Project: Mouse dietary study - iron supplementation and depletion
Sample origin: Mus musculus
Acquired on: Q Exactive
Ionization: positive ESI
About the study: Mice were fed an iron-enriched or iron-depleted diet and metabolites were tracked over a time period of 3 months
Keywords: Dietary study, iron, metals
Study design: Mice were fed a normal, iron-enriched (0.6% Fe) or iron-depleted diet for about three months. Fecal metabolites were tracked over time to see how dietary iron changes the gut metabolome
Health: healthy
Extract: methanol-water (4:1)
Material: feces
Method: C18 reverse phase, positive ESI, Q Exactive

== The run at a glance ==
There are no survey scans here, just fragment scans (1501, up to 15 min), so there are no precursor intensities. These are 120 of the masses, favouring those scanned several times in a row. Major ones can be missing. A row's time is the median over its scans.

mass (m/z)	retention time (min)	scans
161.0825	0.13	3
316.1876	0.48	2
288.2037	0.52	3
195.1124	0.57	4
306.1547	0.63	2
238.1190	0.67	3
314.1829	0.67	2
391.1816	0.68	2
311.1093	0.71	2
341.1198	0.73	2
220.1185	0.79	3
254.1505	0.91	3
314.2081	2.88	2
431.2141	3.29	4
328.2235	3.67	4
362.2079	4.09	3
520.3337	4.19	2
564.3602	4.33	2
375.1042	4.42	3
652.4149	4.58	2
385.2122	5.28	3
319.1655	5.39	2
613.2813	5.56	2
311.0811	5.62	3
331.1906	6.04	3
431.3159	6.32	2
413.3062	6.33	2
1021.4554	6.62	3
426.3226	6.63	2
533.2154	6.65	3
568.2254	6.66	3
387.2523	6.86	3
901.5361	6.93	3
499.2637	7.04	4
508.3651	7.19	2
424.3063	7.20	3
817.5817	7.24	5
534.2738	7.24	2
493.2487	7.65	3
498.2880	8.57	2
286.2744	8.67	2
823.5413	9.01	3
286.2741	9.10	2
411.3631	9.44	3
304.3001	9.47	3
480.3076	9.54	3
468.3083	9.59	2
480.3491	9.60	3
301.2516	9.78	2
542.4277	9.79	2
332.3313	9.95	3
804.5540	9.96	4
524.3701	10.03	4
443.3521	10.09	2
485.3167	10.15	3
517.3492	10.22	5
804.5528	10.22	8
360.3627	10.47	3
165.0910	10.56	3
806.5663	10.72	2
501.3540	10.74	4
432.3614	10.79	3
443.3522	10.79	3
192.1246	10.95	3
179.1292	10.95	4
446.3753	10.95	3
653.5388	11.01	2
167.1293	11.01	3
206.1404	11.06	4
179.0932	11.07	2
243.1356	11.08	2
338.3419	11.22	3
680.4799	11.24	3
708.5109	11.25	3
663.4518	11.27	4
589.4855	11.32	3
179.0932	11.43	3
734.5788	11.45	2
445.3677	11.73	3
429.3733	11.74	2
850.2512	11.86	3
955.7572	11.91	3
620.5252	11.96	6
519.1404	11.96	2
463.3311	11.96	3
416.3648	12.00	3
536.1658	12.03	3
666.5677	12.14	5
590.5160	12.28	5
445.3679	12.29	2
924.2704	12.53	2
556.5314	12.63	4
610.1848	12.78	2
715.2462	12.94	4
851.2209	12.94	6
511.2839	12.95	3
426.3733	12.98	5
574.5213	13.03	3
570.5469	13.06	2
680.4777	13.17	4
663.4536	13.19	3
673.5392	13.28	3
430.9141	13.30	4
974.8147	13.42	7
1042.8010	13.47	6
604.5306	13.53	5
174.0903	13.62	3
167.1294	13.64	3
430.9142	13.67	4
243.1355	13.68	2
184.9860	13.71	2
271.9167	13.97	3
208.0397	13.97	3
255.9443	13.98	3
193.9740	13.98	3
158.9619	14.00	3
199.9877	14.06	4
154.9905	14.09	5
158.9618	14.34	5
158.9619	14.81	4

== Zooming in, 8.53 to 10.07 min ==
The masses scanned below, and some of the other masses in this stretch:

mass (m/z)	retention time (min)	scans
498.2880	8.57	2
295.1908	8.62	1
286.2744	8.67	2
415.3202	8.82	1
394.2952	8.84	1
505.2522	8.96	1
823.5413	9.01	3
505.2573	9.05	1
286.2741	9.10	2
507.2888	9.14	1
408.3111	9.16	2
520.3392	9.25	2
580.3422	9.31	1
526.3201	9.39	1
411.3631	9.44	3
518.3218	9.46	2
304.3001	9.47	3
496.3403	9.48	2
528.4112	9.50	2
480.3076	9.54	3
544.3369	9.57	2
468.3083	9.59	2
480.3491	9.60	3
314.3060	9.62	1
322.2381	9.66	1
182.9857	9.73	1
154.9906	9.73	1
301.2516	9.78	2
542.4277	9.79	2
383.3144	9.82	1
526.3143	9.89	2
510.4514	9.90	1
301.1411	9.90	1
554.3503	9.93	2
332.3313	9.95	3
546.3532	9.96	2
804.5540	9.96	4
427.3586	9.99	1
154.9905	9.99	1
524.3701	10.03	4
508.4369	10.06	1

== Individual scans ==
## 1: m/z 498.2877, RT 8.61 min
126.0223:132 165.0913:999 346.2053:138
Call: C26H44NO6S+; most likely C26H43NO6S as [M+H]+. No structure assigned. Class: Prenol lipids.
Fragment ions:
126.0223 = C2H8NO3S+
165.0913 = C10H13O2+
346.2053 = C17H32NO4S+
Ranked candidates for C26H43NO6S [M+H]+:
16% Cc1c(C)c2c(c(C)c1O)CCC(C)(CCCC(C)CCCC(C)C(=O)NCCS(=O)(=O)O)O2 (in silico)
84% not listed

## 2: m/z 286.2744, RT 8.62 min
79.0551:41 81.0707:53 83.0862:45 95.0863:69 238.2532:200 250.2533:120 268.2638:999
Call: C17H36NO2+; most likely C17H35NO2 as [M+H]+. No structure assigned.
Fragment ions:
79.0551 = C6H7+
81.0707 = C6H9+
83.0862 = C6H11+
95.0863 = C7H11+
238.2532 = C16H32N+ (loss of CH4O2)
250.2533 = C17H32N+ (loss of 2 H2O)
268.2638 = C17H34NO+ (loss of H2O)

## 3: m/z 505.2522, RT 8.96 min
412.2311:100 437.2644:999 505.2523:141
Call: Candidate ion formulas, none certain: C30H37N2O3S+, score 0.13. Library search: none.

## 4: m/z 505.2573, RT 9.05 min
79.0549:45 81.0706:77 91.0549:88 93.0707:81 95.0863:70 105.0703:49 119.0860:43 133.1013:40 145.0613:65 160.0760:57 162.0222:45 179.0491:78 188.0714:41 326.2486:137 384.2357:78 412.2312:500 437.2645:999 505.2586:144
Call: By mass alone: 145.0613 C5H9N2O3+, 95.0863 C7H11+, 93.0707 C7H9+, 91.0549 C7H7+, 81.0706 C6H9+. Formula: undetermined. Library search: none.

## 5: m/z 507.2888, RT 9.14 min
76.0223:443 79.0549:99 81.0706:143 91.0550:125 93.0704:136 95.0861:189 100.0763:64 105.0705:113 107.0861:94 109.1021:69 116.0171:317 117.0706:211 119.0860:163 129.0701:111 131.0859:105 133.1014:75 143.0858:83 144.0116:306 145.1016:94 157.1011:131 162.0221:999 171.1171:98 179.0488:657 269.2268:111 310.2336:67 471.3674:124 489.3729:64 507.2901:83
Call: By mass alone: 171.1171 C13H15+, 157.1011 C12H13+, 145.1016 C11H13+, 143.0858 C11H11+, 133.1014 C10H13+, 131.0859 C10H11+, 129.0701 C10H9+, 119.0860 C9H11+, 117.0706 C9H9+, 109.1021 C8H13+, 107.0861 C8H11+, 105.0705 C8H9+, 100.0763 C5H10NO+, 95.0861 C7H11+, 93.0704 C7H9+, 91.0550 C7H7+, 81.0706 C6H9+, 79.0549 C6H7+. Candidate ion formulas, none certain: C27H43N2O5S+, score 0.48. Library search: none.

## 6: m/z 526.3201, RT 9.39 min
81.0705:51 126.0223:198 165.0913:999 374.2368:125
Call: C28H48NO6S+; most likely C28H47NO6S as [M+H]+. No structure assigned. Class: Prenol lipids.
Fragment ions:
81.0705 = C6H9+
126.0223 = C2H8NO3S+
165.0913 = C10H13O2+
374.2368 = C19H36NO4S+
Ranked candidates for C28H47NO6S [M+H]+:
17% Cc1c(C)c2c(c(C)c1O)CCC(C)(CCCC(C)CCCC(C)CCC(=O)NCCS(=O)(=O)O)O2 (in silico)
83% not listed

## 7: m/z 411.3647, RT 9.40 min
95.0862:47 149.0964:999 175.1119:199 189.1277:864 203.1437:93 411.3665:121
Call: Tentatively CC(C)=CCCC(C)CCCC(C)=CCCC1(C)CCc2cc(C)c(C)c(C)c2O1 or a related isomer (C29H46O, [M+H]+). Class: Prenol lipids.
Fragment ions:
95.0862 = C7H11+
149.0964 = C10H13O+
175.1119 = C12H15O+
189.1277 = C13H17O+
203.1437 = C14H19O+
411.3665 = precursor
Ranked candidates:
9% CC(C)=CCCC(C)CCCC(C)=CCCC1(C)CCc2cc(C)c(C)c(C)c2O1 as [M+H]+
6% CC(C)=CCCC(C)CCCC(C)CCCC1(C)CCc2c(C)c(O)c(C)c(C)c2O1 as [M+H-H2O]+
3% CC(C)=CCCC(C)CCCC(C)=CCCC1(C)CCc2c(C)cc(C)c(C)c2O1 as [M+H]+ (in silico)
82% not listed

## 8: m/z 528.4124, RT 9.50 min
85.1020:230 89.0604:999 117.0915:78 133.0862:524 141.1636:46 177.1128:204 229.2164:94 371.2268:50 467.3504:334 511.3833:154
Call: Tentatively CCCCCCCCCCOCCOCCOCCOCCOCCOCCOCCOCCO or a related isomer (C26H54O9, [M+NH4]+).
Fragment ions:
85.1020 = C6H13+
89.0604 = C4H9O2+
117.0915 = C6H13O2+
133.0862 = C6H13O3+
141.1636 = C10H21+
177.1128 = C8H17O4+
229.2164 = C14H29O2+
511.3833 = C26H55O9+ (loss of NH3)

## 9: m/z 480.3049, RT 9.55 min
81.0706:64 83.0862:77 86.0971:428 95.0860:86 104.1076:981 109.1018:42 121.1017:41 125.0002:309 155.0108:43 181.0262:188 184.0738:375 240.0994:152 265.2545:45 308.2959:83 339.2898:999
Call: By mass alone: 104.1076 C5H14NO+, 95.0860 C7H11+, 86.0971 C5H12N+, 83.0862 C6H11+, 81.0706 C6H9+. Often a marker: 104.1076 (choline); isomers are possible. Candidate ion formulas, none certain: C23H43N3NaO6+, score 0.26. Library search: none.

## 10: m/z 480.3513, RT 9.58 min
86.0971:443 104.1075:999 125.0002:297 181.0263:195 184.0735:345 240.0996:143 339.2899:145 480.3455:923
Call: By mass alone: 104.1075 C5H14NO+, 86.0971 C5H12N+. Often a marker: 104.1075 (choline); isomers are possible. Formula: undetermined. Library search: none.

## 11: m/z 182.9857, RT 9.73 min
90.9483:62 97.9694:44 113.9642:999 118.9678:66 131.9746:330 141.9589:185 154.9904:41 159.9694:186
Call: Reads as inorganic or metal-containing ion.

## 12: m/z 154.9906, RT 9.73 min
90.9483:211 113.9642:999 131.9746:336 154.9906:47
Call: Reads as inorganic or metal-containing ion.

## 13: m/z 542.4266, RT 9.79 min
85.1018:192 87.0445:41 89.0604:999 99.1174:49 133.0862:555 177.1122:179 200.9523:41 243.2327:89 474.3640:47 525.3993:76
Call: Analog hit: Polidocanol | CCCCCCCCCCCCOCCOCCOCCOCCOCCOCCOCCOCCOCCO | [M+NH4]+ | delta -58.0419 | -C3H6O. (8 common, 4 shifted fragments) Likely C27H56O9, observed as [M+NH4]+. The link is tentative.
Fragment ions:
85.1018 = C6H13+
87.0445 = C4H7O2+
89.0604 = C4H9O2+
99.1174 = C7H15+
133.0862 = C6H13O3+
177.1122 = C8H17O4+
243.2327 = C15H31O2+
525.3993 = C27H57O9+ (loss of NH3)

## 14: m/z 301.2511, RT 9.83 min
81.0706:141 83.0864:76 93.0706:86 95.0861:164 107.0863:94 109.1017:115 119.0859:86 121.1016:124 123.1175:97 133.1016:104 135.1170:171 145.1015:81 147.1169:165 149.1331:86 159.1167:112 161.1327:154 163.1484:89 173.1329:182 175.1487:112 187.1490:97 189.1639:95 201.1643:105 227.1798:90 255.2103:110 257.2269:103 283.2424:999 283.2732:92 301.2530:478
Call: Composition C21H33O+; not identified further.
Fragment ions:
81.0706 = C6H9+
83.0864 = C6H11+
93.0706 = C7H9+
95.0861 = C7H11+
107.0863 = C8H11+
109.1017 = C8H13+
119.0859 = C9H11+
121.1016 = C9H13+
123.1175 = C9H15+
133.1016 = C10H13+
135.1170 = C10H15+
145.1015 = C11H13+
147.1169 = C11H15+
149.1331 = C11H17+
159.1167 = C12H15+
161.1327 = C12H17+
163.1484 = C12H19+
173.1329 = C13H17+
175.1487 = C13H19+
187.1490 = C14H19+
189.1639 = C14H21+
201.1643 = C15H21+
227.1798 = C17H23+ (loss of C4H10O)
255.2103 = C19H27+ (loss of C2H6O)
257.2269 = C19H29+ (loss of C2H4O)
283.2424 = C21H31+ (loss of H2O)
301.2530 = precursor

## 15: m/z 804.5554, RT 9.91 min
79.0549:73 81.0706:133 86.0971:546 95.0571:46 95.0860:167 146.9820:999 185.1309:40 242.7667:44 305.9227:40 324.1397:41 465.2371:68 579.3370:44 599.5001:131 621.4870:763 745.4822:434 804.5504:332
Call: A weak lead: PC 36:4, C44H80NO8P, [M+Na]+.
Fragment ions:
79.0549 = C6H7+
81.0706 = C6H9+
86.0971 = C5H12N+
95.0860 = C7H11+
146.9820 = C2H5NaO4P+
599.5001 = C37H68NaO4+
745.4822 = C41H71NaO8P+ (loss of C3H9N)
804.5504 = precursor

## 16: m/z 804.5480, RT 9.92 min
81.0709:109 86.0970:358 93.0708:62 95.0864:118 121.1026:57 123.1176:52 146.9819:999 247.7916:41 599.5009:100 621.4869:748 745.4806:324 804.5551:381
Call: A weak lead: PC 36:4, C44H80NO8P, [M+Na]+.
Fragment ions:
81.0709 = C6H9+
86.0970 = C5H12N+
93.0708 = C7H9+
95.0864 = C7H11+
123.1176 = C9H15+
146.9819 = C2H5NaO4P+
599.5009 = C37H68NaO4+
745.4806 = C41H71NaO8P+ (loss of C3H9N)
804.5551 = precursor

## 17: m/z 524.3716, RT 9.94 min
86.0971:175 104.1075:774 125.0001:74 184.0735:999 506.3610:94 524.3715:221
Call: Fragments are those of a lysophosphatidylcholine. Mass fits LPC 18:0, C26H54NO7P, as [M+H]+.
Fragment ions:
86.0971 = C5H12N+
104.1075 = C5H14NO+
125.0001 = C2H6O4P+
184.0735 = C5H15NO4P+
506.3610 = C26H53NO6P+ (loss of H2O)
524.3715 = precursor

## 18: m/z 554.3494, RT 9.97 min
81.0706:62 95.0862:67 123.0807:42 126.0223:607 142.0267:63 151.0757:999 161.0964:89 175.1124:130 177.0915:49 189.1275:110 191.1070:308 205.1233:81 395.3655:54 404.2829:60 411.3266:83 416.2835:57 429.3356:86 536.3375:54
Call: C30H52NO6S+; most likely C30H51NO6S as [M+H]+. No structure assigned.
Fragment ions:
81.0706 = C6H9+
95.0862 = C7H11+
123.0807 = C8H11O+
126.0223 = C2H8NO3S+
151.0757 = C9H11O2+
161.0964 = C11H13O+
175.1124 = C12H15O+
177.0915 = C11H13O2+
189.1275 = C13H17O+
191.1070 = C12H15O2+
205.1233 = C13H17O2+
404.2829 = C21H42NO4S+
411.3266 = C28H43O2+
416.2835 = C22H42NO4S+
429.3356 = C28H45O3+
Ranked candidates for C30H51NO6S [M+H]+:
20% Cc1c(O)cc2c(c1C)OC(C)(CCCC(C)CCCC(C)CCCC(C)C(=O)NCCS(=O)(=O)O)CC2 (in silico)
80% not listed

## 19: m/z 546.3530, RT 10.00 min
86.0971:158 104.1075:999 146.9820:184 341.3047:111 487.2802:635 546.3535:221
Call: Appears at about the same time as scan 17, and together they fit one molecule, C26H54NO7P, as [M+H]+ there and [M+Na]+ here. [M+Na]+ of LPC 18:0, C26H54NO7P; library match, given at the level the spectrum supports. Belongs to lysophosphatidylcholine.
Fragment ions:
86.0971 = C5H12N+
104.1075 = C5H14NO+
146.9820 = C2H5NaO4P+
341.3047 = C21H41O3+
487.2802 = C23H45NaO7P+ (loss of C3H9N)
546.3535 = precursor

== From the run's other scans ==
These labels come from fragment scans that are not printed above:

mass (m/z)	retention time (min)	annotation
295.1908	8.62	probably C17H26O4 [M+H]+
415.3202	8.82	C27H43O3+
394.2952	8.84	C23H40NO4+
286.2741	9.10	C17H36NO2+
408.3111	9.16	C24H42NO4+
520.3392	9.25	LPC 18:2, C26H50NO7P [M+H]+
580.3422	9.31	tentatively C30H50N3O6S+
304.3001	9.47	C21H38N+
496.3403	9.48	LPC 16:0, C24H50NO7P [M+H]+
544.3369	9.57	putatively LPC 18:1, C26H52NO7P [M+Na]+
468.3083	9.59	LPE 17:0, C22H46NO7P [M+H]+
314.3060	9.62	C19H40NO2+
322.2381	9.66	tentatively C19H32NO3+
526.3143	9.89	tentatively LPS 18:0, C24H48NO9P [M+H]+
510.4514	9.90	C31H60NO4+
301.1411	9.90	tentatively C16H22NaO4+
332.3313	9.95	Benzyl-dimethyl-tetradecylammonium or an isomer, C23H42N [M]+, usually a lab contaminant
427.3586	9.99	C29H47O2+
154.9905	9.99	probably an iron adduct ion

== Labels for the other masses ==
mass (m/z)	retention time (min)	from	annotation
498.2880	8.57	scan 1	probably C26H43NO6S [M+H]+
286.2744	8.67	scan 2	probably C17H35NO2 [M+H]+
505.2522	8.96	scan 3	unassigned
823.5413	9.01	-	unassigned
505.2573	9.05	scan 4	unassigned
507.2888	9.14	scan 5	unassigned
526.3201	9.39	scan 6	probably C28H47NO6S [M+H]+
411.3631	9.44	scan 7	tentatively CC(C)=CCCC(C)CCCC(C)=CCCC1(C)CCc2cc(C)c(C)c(C)c2O1 or an isomer, C29H46O [M+H]+
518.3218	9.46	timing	probably [M+Na]+ of the molecule that gives 496.3403 (LPC 16:0)
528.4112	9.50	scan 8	tentatively CCCCCCCCCCOCCOCCOCCOCCOCCOCCOCCOCCO or an isomer, C26H54O9 [M+NH4]+, usually a lab contaminant
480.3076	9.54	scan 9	unassigned
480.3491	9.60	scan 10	unassigned
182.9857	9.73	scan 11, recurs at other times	probably an inorganic or metal-containing ion (perhaps background, or a peak's tail)
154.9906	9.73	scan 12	probably an inorganic or metal-containing ion
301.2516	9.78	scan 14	C21H33O+
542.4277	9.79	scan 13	probably C27H56O9 [M+NH4]+
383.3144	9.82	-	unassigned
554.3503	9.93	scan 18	probably C30H51NO6S [M+H]+
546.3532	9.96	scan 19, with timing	probably [M+Na]+ of the molecule that gives 524.3701 (LPC 18:0)
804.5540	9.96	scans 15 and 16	tentatively PC 36:4, C44H80NO8P [M+Na]+
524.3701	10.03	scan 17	LPC 18:0, C26H54NO7P [M+H]+
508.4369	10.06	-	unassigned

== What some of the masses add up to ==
- At 9.48 min, 2 masses probably come from one molecule, LPC 16:0 (C24H50NO7P): 496.3403 [M+H]+ and 518.3218 [M+Na]+.
- At 10.03 min, 2 masses probably come from one molecule, LPC 18:0 (C26H54NO7P): 524.3701 [M+H]+ and 546.3532 [M+Na]+.